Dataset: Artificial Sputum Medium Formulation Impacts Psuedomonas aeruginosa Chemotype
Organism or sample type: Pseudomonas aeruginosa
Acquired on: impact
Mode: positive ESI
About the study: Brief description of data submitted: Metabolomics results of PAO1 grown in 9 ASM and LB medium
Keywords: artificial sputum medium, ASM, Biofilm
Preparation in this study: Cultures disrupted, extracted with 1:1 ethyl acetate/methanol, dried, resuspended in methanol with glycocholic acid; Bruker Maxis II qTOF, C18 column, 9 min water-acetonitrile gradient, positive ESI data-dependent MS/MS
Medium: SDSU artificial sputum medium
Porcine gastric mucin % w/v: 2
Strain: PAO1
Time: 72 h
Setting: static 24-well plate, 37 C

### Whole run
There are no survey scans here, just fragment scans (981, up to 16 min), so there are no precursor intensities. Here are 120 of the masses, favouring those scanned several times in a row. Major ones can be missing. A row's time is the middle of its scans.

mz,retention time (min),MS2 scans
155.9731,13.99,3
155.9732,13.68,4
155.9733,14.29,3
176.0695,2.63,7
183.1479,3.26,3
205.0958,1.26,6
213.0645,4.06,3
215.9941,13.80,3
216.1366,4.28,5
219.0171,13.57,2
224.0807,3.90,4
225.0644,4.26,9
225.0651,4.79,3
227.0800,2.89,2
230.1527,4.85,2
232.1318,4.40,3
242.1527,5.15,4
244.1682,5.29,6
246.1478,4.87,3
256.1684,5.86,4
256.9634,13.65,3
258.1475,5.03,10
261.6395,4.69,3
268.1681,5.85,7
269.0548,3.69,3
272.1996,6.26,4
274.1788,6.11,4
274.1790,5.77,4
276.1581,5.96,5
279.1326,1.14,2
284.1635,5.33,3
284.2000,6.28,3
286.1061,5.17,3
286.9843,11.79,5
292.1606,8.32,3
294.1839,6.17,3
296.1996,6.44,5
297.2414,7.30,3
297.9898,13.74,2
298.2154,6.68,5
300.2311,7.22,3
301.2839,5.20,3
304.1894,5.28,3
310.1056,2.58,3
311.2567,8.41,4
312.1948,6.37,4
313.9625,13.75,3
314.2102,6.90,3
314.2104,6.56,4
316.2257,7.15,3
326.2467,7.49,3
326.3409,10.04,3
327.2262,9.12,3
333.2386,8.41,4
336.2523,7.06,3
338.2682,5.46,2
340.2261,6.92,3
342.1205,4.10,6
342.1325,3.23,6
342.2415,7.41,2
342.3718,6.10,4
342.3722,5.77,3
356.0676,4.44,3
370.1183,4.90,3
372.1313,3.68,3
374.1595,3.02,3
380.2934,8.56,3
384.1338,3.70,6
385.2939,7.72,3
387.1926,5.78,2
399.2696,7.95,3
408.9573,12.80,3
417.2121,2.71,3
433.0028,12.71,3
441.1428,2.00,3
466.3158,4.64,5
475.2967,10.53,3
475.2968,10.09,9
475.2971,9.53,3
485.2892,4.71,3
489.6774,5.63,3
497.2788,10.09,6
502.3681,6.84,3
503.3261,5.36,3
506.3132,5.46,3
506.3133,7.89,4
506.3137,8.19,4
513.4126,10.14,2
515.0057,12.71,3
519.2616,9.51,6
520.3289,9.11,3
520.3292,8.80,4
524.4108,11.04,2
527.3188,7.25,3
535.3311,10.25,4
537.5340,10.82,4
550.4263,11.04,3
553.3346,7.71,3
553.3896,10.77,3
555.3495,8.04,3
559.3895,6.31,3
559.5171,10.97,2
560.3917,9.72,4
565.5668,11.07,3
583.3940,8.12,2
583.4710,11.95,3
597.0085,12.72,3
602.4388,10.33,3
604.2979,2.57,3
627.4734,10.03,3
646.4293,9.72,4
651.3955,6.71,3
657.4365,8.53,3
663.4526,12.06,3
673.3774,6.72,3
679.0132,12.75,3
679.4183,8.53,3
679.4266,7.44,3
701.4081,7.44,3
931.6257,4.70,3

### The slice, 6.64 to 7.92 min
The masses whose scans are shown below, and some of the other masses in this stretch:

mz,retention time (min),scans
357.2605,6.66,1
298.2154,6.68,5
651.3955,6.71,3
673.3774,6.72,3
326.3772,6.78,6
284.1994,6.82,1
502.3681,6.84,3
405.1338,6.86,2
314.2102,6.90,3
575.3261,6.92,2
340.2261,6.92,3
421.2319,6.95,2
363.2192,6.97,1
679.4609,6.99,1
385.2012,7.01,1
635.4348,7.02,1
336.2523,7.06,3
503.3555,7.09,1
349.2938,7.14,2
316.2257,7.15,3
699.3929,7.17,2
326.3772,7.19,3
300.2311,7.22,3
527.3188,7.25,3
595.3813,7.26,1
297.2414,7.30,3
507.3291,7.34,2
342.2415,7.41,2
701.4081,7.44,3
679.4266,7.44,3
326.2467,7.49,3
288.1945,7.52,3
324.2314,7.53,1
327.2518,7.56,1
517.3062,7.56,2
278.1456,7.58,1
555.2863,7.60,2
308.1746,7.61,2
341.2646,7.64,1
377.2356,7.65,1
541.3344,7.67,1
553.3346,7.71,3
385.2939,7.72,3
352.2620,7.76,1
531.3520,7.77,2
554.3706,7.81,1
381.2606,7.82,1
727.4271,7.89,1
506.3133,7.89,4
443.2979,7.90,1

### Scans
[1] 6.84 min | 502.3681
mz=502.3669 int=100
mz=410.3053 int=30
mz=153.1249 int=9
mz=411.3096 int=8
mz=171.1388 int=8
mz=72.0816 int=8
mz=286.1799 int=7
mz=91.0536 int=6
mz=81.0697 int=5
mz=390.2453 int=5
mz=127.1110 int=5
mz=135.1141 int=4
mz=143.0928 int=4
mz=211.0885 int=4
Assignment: Tentative composition C34H48NO2+. This scan alone may not settle the call. (p = 0.76)

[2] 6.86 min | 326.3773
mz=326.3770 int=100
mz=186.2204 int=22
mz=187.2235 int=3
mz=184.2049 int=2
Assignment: Fragments: 186.2204 C12H28N+, 184.2049 C12H26N+. Likely Didecyl-dimethylammonium, CCCCCCCCCC[N+](C)(C)CCCCCCCCCC or a close isomer (C22H48N, [M]+). (p = 0.81) Class: Organonitrogen compounds.

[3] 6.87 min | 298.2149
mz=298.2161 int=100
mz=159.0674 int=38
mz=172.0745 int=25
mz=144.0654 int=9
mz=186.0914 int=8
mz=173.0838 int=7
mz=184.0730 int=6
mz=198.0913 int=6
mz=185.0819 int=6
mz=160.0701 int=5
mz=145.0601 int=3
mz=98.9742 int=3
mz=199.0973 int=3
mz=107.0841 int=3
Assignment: Fragment formulas: 186.0914 C12H12NO+, 172.0745 C11H10NO+. Tentatively CCCCCCCCC=CCc1cc(=O)c2ccccc2[nH]1 or a related isomer (C20H27NO, [M+H]+). (p = 0.50)

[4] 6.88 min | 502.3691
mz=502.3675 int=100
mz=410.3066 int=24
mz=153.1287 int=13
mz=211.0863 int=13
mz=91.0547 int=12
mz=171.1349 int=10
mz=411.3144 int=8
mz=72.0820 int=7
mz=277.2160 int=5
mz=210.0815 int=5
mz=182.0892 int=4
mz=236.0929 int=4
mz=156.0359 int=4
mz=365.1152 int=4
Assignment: Tentative composition C34H48NO2+. This scan alone may not settle the call.

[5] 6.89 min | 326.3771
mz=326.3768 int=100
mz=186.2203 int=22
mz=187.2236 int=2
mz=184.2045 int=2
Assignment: Fragments: 186.2203 C12H28N+, 184.2045 C12H26N+. Likely Didecyl-dimethylammonium, CCCCCCCCCC[N+](C)(C)CCCCCCCCCC or a close isomer (C22H48N, [M]+). (p = 0.81)

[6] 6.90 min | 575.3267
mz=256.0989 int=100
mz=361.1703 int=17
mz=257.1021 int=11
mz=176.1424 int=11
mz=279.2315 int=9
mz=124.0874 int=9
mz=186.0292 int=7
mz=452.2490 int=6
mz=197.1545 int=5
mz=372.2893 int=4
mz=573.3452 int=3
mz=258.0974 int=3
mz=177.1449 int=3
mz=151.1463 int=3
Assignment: Tentative composition C34H48NaO6+. This ion alone may not settle the call. Much of the strong signal is not assigned to this ion.

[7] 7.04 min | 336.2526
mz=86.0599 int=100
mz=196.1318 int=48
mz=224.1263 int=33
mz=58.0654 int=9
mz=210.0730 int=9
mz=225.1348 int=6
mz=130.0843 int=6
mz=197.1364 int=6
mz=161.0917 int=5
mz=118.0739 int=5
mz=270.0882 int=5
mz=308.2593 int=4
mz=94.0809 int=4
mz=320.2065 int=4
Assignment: Fragment formulas: 224.1263 C12H18NO3+, 196.1318 C11H18NO2+, 86.0599 C4H8NO+. C20H34NO3+; most likely C20H33NO3 as [M+H]+. No structure assigned. (p = 0.74).
Candidates for C20H33NO3 [M+H]+, with the chance of each: 15% CN(C=O)CCOCCOc1ccc(C(C)(C)CC(C)(C)C)cc1 (in silico) | 85% none of these

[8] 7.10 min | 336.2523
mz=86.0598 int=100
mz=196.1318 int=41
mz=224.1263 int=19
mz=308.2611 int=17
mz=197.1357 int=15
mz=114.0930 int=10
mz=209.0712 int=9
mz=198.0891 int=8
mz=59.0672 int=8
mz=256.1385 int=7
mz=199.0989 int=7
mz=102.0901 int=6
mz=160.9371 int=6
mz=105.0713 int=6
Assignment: C20H34NO3+; most likely C20H33NO3 as [M+H]+. No structure assigned. This scan alone may not settle the call. (p = 0.75)

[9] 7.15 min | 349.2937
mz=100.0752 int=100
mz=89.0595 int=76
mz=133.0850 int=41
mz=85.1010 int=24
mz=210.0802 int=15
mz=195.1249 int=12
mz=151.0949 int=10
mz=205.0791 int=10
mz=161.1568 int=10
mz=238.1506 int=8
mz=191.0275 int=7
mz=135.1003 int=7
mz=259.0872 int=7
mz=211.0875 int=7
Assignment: C19H41O5+; most likely C19H40O5 as [M+H]+. No structure assigned. This scan alone may not settle the call. (p = 0.78).
Candidates for C19H40O5 [M+H]+, with the chance of each: 35% 2-[2-[2-(2-undecoxyethoxy)ethoxy]ethoxy]ethanol, CCCCCCCCCCCOCCOCCOCCOCCO | 6% 2-[2-[2-[2-(3-methyldecoxy)ethoxy]ethoxy]ethoxy]ethanol, CCCCCCCC(C)CCOCCOCCOCCOCCO | 5% 2-[2-[2-[2-(7-methyldecoxy)ethoxy]ethoxy]ethoxy]ethanol, CCCC(C)CCCCCCOCCOCCOCCOCCO | 4% 2-[2-[2-[2-(7-ethylnonoxy)ethoxy]ethoxy]ethoxy]ethanol, CCC(CC)CCCCCCOCCOCCOCCOCCO | 3% 2-[2-[2-[2-(2-methyldecoxy)ethoxy]ethoxy]ethoxy]ethanol, CCCCCCCCC(C)COCCOCCOCCOCCO | 47% none of these

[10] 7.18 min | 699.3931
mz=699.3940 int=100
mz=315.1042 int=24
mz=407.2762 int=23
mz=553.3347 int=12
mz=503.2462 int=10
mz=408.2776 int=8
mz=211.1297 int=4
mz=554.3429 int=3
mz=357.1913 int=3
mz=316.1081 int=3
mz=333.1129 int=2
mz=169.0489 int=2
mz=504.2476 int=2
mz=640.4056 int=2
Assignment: Assigned product ions: 357.1913 C18H29O7+, 211.1297 C10H20NaO3+, 169.0489 C8H9O4+. C34H60NaO13+; most likely C34H60O13 as [M+Na]+. No structure assigned. (p = 0.97). Class: Fatty Acyls.
Candidates for C34H60O13 [M+Na]+, with the chance of each: 12% CCCCCCCC=CC(CC(=O)O)OC(=O)CC(CCCCCCC)OC1OC(C)C(O)C(O)C1OC1OC(C)C(O)C(O)C1O (in silico) | 88% none of these

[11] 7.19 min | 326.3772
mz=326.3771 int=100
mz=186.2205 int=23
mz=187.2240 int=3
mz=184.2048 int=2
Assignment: Fragment formulas: 186.2205 C12H28N+, 184.2048 C12H26N+. Likely Didecyl-dimethylammonium, CCCCCCCCCC[N+](C)(C)CCCCCCCCCC or a close isomer (C22H48N, [M]+). (p = 0.81)

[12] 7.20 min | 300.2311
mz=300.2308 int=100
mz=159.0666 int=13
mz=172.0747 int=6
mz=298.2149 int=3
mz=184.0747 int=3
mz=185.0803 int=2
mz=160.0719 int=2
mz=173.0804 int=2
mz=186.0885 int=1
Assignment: Tentatively 2-Undecyl-4(1H)-quinolinone, CCCCCCCCCCCc1cc(=O)c2ccccc2[nH]1 or a related isomer (C20H29NO, [M+H]+). (p = 0.68)

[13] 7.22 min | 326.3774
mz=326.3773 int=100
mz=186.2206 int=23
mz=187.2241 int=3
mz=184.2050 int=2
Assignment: Likely Didecyl-dimethylammonium, CCCCCCCCCC[N+](C)(C)CCCCCCCCCC or a close isomer (C22H48N, [M]+). (p = 0.81) Class: Organonitrogen compounds.

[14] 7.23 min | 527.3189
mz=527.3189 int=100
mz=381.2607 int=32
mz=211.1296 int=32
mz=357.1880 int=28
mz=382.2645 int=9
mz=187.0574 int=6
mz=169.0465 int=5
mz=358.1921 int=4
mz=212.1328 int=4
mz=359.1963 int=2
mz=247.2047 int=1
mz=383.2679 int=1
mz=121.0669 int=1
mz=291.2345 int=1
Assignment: Assigned product ions: 211.1296 C10H20NaO3+, 187.0574 C6H12NaO5+, 169.0465 C6H10NaO4+. Likely Rha-C10-C10, CCCCCCCC(CC(=O)O)OC(=O)CC(CCCCCCC)OC1OC(C)C(O)C(O)C1O or a close isomer (C26H48O9, [M+Na]+). (p = 0.81)

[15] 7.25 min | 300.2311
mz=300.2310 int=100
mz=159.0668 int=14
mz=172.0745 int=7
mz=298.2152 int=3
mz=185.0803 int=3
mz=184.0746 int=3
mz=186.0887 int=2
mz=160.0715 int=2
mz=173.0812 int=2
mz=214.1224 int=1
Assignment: Tentatively 2-Undecyl-4(1H)-quinolinone, CCCCCCCCCCCc1cc(=O)c2ccccc2[nH]1 or a related isomer (C20H29NO, [M+H]+). (p = 0.68)

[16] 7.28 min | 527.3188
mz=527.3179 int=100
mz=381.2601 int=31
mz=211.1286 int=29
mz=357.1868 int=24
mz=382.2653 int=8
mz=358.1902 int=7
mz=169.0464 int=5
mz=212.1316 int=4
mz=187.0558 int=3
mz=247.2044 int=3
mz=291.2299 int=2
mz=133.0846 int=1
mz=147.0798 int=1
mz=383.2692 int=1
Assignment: Assigned ions: 211.1286 C10H20NaO3+, 169.0464 C6H10NaO4+. Likely Rha-C10-C10, CCCCCCCC(CC(=O)O)OC(=O)CC(CCCCCCC)OC1OC(C)C(O)C(O)C1O or a close isomer (C26H48O9, [M+Na]+). (p = 0.81)

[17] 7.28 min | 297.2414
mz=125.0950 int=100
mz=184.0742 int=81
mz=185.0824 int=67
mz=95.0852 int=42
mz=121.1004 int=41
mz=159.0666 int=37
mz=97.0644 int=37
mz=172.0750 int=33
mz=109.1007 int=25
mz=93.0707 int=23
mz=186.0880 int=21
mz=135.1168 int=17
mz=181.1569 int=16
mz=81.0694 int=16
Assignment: By mass alone: 135.1168 C10H15+, 121.1004 C9H13+, 109.1007 C8H13+, 95.0852 C7H11+, 93.0707 C7H9+.

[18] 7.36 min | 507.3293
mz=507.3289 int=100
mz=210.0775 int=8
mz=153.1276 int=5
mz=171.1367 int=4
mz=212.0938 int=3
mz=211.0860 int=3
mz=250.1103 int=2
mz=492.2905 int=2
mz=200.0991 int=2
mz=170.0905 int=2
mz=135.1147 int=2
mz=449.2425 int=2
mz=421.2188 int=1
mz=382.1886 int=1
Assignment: Tentative composition C29H47O7+. This scan alone may not settle the call.

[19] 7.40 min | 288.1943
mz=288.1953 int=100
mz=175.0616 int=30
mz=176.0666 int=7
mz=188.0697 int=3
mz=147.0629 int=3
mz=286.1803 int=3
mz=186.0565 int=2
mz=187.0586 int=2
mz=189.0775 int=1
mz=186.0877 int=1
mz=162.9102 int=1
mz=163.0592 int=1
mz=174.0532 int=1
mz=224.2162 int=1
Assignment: The ion is C18H26NO2+. This scan alone may not settle the call. (p = 0.95)

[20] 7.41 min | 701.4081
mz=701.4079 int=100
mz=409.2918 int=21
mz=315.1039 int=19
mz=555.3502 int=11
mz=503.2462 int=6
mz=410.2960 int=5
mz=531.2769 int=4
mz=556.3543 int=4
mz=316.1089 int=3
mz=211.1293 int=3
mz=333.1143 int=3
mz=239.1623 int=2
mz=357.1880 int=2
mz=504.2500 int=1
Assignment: Tentatively CCCCCCCCCC(CC(=O)O)OC(=O)CC(CCCCCCC)OC1OC(C)C(O)C(O)C1OC1OC(C)C(O)C(O)C1O or a related isomer (C34H62O13, [M+Na]+). (p = 0.52). Class: Fatty Acyls.
Candidates for C34H62O13 [M+Na]+, with the chance of each: 38% CCCCCCCCCC(CC(=O)O)OC(=O)CC(CCCCCCC)OC1OC(C)C(O)C(O)C1OC1OC(C)C(O)C(O)C1O | 62% none of these

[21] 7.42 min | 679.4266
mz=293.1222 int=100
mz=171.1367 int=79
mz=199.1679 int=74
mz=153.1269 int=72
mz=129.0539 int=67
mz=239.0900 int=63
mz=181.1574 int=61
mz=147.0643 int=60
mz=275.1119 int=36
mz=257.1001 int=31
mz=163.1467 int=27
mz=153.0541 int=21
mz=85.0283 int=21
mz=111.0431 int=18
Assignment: Comes out with scan 20, and the two masses fit one molecule, C34H62O13, as [M+Na]+ there and [M+H]+ here. From this scan alone: Fragment formulas: 293.1222 C12H21O8+, 199.1679 C12H23O2+, 171.1367 C10H19O2+. Tentatively CCCCCCCCCC(CC(=O)OC(CCCCCCC)CC(=O)O)OC1OC(C)C(O)C(O)C1OC1OC(C)C(O)C(O)C1O or a related isomer (C34H62O13, [M+H]+). (p = 0.52).
Candidates for C34H62O13 [M+H]+, with the chance of each: 18% CCCCCCCCCC(CC(=O)OC(CCCCCCC)CC(=O)O)OC1OC(C)C(O)C(O)C1OC1OC(C)C(O)C(O)C1O | 14% CCCCCCCCCC(CC(=O)O)OC(=O)CC(CCCCCCC)OC1OC(C)C(O)C(O)C1OC1OC(C)C(O)C(O)C1O | 68% none of these

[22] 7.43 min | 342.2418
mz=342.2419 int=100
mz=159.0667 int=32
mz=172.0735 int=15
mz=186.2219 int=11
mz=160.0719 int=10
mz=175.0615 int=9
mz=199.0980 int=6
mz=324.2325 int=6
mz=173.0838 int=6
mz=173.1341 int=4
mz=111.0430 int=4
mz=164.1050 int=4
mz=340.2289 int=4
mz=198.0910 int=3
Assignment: Peaks explained: 324.2325 C22H30NO+, 172.0735 C11H10NO+, 111.0430 C6H7O2+. C22H32NO2+; most likely C22H31NO2 as [M+H]+. No structure assigned. (p = 0.82).
Candidates for C22H31NO2 [M+H]+, with the chance of each: 18% CCCCC=CCCCCCCCc1cc(=O)c2ccccc2n1O (in silico) | 82% none of these

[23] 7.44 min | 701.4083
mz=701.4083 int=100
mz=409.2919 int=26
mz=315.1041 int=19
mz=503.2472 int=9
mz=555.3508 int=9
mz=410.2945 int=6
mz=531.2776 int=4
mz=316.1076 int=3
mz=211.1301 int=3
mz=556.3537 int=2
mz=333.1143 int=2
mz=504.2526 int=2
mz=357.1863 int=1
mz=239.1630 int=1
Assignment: Tentatively CCCCCCCCCC(CC(=O)O)OC(=O)CC(CCCCCCC)OC1OC(C)C(O)C(O)C1OC1OC(C)C(O)C(O)C1O or a related isomer (C34H62O13, [M+Na]+). (p = 0.52).
Candidates for C34H62O13 [M+Na]+, with the chance of each: 38% CCCCCCCCCC(CC(=O)O)OC(=O)CC(CCCCCCC)OC1OC(C)C(O)C(O)C1OC1OC(C)C(O)C(O)C1O | 62% none of these

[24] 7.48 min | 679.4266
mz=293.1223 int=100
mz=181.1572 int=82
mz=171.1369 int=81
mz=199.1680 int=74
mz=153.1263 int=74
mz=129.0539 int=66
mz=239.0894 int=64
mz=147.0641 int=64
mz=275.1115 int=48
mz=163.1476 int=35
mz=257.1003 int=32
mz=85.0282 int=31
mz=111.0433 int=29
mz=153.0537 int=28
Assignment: Appears at about the same time as scan 20, and together they fit one molecule, C34H62O13, as [M+Na]+ there and [M+H]+ here. From this scan alone: Fragments: 293.1223 C12H21O8+, 199.1680 C12H23O2+, 181.1572 C12H21O+, 171.1369 C10H19O2+, 153.1263 C10H17O+, 129.0539 C6H9O3+. Tentatively CCCCCCCCCC(CC(=O)OC(CCCCCCC)CC(=O)O)OC1OC(C)C(O)C(O)C1OC1OC(C)C(O)C(O)C1O or a related isomer (C34H62O13, [M+H]+). (p = 0.52).
Candidates for C34H62O13 [M+H]+, with the chance of each: 18% CCCCCCCCCC(CC(=O)OC(CCCCCCC)CC(=O)O)OC1OC(C)C(O)C(O)C1OC1OC(C)C(O)C(O)C1O | 14% CCCCCCCCCC(CC(=O)O)OC(=O)CC(CCCCCCC)OC1OC(C)C(O)C(O)C1OC1OC(C)C(O)C(O)C1O | 68% none of these

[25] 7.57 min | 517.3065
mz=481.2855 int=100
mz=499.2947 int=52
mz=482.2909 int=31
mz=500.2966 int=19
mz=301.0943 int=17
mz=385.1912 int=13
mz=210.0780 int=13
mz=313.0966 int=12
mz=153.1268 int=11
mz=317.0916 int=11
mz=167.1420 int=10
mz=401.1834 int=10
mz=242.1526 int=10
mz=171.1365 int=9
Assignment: Mass differences fit H2O to 499.2947, 2 H2O to 481.2855.

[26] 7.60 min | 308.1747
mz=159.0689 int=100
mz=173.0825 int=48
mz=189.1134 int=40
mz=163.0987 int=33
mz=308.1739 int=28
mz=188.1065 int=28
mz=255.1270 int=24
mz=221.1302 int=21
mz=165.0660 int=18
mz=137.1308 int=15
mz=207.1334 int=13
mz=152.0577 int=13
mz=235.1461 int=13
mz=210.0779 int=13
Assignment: C19H22N3O+; most likely C19H21N3O as [M+H]+. No structure assigned. This scan alone may not settle the call. (p = 0.73)

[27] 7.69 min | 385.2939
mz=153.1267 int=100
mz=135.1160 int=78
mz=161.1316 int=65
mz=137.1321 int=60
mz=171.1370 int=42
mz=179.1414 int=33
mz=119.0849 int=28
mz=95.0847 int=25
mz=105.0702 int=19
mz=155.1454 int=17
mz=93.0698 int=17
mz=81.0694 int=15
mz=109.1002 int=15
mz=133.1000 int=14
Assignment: Fragment formulas: 161.1316 C12H17+, 153.1267 C10H17O+, 137.1321 C10H17+, 135.1160 C10H15+. Tentative composition C22H41O5+. (p = 0.72)

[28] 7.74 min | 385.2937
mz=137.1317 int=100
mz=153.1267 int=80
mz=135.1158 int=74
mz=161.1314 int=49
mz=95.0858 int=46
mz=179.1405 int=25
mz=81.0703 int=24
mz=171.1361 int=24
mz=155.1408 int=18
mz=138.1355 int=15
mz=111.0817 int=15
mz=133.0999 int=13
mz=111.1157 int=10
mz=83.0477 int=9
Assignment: Peaks explained: 153.1267 C10H17O+, 137.1317 C10H17+, 135.1158 C10H15+. Tentative composition C22H41O5+. (p = 0.72)

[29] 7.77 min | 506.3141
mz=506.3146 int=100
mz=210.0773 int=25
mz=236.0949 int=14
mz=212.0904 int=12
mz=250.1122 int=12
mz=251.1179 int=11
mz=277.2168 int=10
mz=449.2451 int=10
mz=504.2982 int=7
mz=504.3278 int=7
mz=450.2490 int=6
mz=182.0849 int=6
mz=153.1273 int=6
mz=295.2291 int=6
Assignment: Mass differences fit C4H8 to 450.2490.

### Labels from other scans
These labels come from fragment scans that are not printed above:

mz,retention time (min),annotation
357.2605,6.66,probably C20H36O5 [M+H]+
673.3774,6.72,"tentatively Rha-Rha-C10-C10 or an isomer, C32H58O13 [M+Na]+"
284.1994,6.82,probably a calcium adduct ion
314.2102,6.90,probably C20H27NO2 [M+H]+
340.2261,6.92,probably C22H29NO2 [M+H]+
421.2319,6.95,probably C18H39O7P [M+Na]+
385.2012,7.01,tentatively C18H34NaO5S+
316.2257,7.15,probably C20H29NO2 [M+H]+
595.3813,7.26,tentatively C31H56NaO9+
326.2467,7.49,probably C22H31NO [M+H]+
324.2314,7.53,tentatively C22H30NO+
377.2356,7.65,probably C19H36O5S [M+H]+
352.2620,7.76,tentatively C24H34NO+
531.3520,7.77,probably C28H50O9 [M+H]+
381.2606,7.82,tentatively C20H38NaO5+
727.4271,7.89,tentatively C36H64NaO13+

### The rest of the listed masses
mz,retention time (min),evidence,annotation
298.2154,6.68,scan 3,"tentatively CCCCCCCCC=CCc1cc(=O)c2ccccc2[nH]1 or an isomer, C20H27NO [M+H]+"
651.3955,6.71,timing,probably [M+H]+ of the molecule that gives 673.3774 (tentatively Rha-Rha-C10-C10 or an isomer)
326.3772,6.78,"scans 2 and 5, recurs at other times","likely Didecyl-dimethylammonium or an isomer, C22H48N [M]+, usually a lab contaminant (perhaps background, or a peak's tail)"
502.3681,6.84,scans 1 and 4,tentatively C34H48NO2+
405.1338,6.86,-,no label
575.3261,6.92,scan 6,tentatively C34H48NaO6+ (the spectrum may be mixed)
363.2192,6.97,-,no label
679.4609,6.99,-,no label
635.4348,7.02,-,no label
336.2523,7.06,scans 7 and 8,probably C20H33NO3 [M+H]+
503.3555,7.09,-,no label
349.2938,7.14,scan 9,probably C19H40O5 [M+H]+
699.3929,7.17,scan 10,probably C34H60O13 [M+Na]+
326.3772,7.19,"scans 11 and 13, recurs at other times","likely Didecyl-dimethylammonium or an isomer, C22H48N [M]+, usually a lab contaminant (perhaps background, or a peak's tail)"
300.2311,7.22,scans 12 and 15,"tentatively 2-Undecyl-4(1H)-quinolinone or an isomer, C20H29NO [M+H]+"
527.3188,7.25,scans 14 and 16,"likely Rha-C10-C10 or an isomer, C26H48O9 [M+Na]+"
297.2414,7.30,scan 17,no label
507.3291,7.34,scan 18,tentatively C29H47O7+
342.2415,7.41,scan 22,probably C22H31NO2 [M+H]+
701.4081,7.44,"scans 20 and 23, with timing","tentatively CCCCCCCCCC(CC(=O)O)OC(=O)CC(CCCCCCC)OC1OC(C)C(O)C(O)C1OC1OC(C)C(O)C(O)C1O or an isomer, C34H62O13 [M+Na]+, though it may just be [M+Na]+ of the molecule that gives 679.4266 (C34H62O13)"
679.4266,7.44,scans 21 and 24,"tentatively CCCCCCCCCC(CC(=O)OC(CCCCCCC)CC(=O)O)OC1OC(C)C(O)C(O)C1OC1OC(C)C(O)C(O)C1O or an isomer, C34H62O13 [M+H]+"
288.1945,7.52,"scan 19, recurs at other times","probably C18H26NO2+ (perhaps background, or a peak's tail)"
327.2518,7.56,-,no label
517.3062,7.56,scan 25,no label
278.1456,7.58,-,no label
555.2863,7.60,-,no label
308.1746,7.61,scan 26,probably C19H21N3O [M+H]+
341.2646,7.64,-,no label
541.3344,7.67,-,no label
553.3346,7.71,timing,probably [M+Na]+ of the molecule that gives 531.3520 (C28H50O9)
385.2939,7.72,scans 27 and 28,tentatively C22H41O5+
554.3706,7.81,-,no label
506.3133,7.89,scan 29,no label
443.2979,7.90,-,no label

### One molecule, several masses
- At 6.72 min, 2 masses probably come from one molecule, tentatively Rha-Rha-C10-C10 or an isomer (C32H58O13): 673.3774 [M+Na]+ and 651.3955 [M+H]+.
- At 7.77 min, 2 masses probably come from one molecule, C28H50O9: 531.3520 [M+H]+ and 553.3346 [M+Na]+.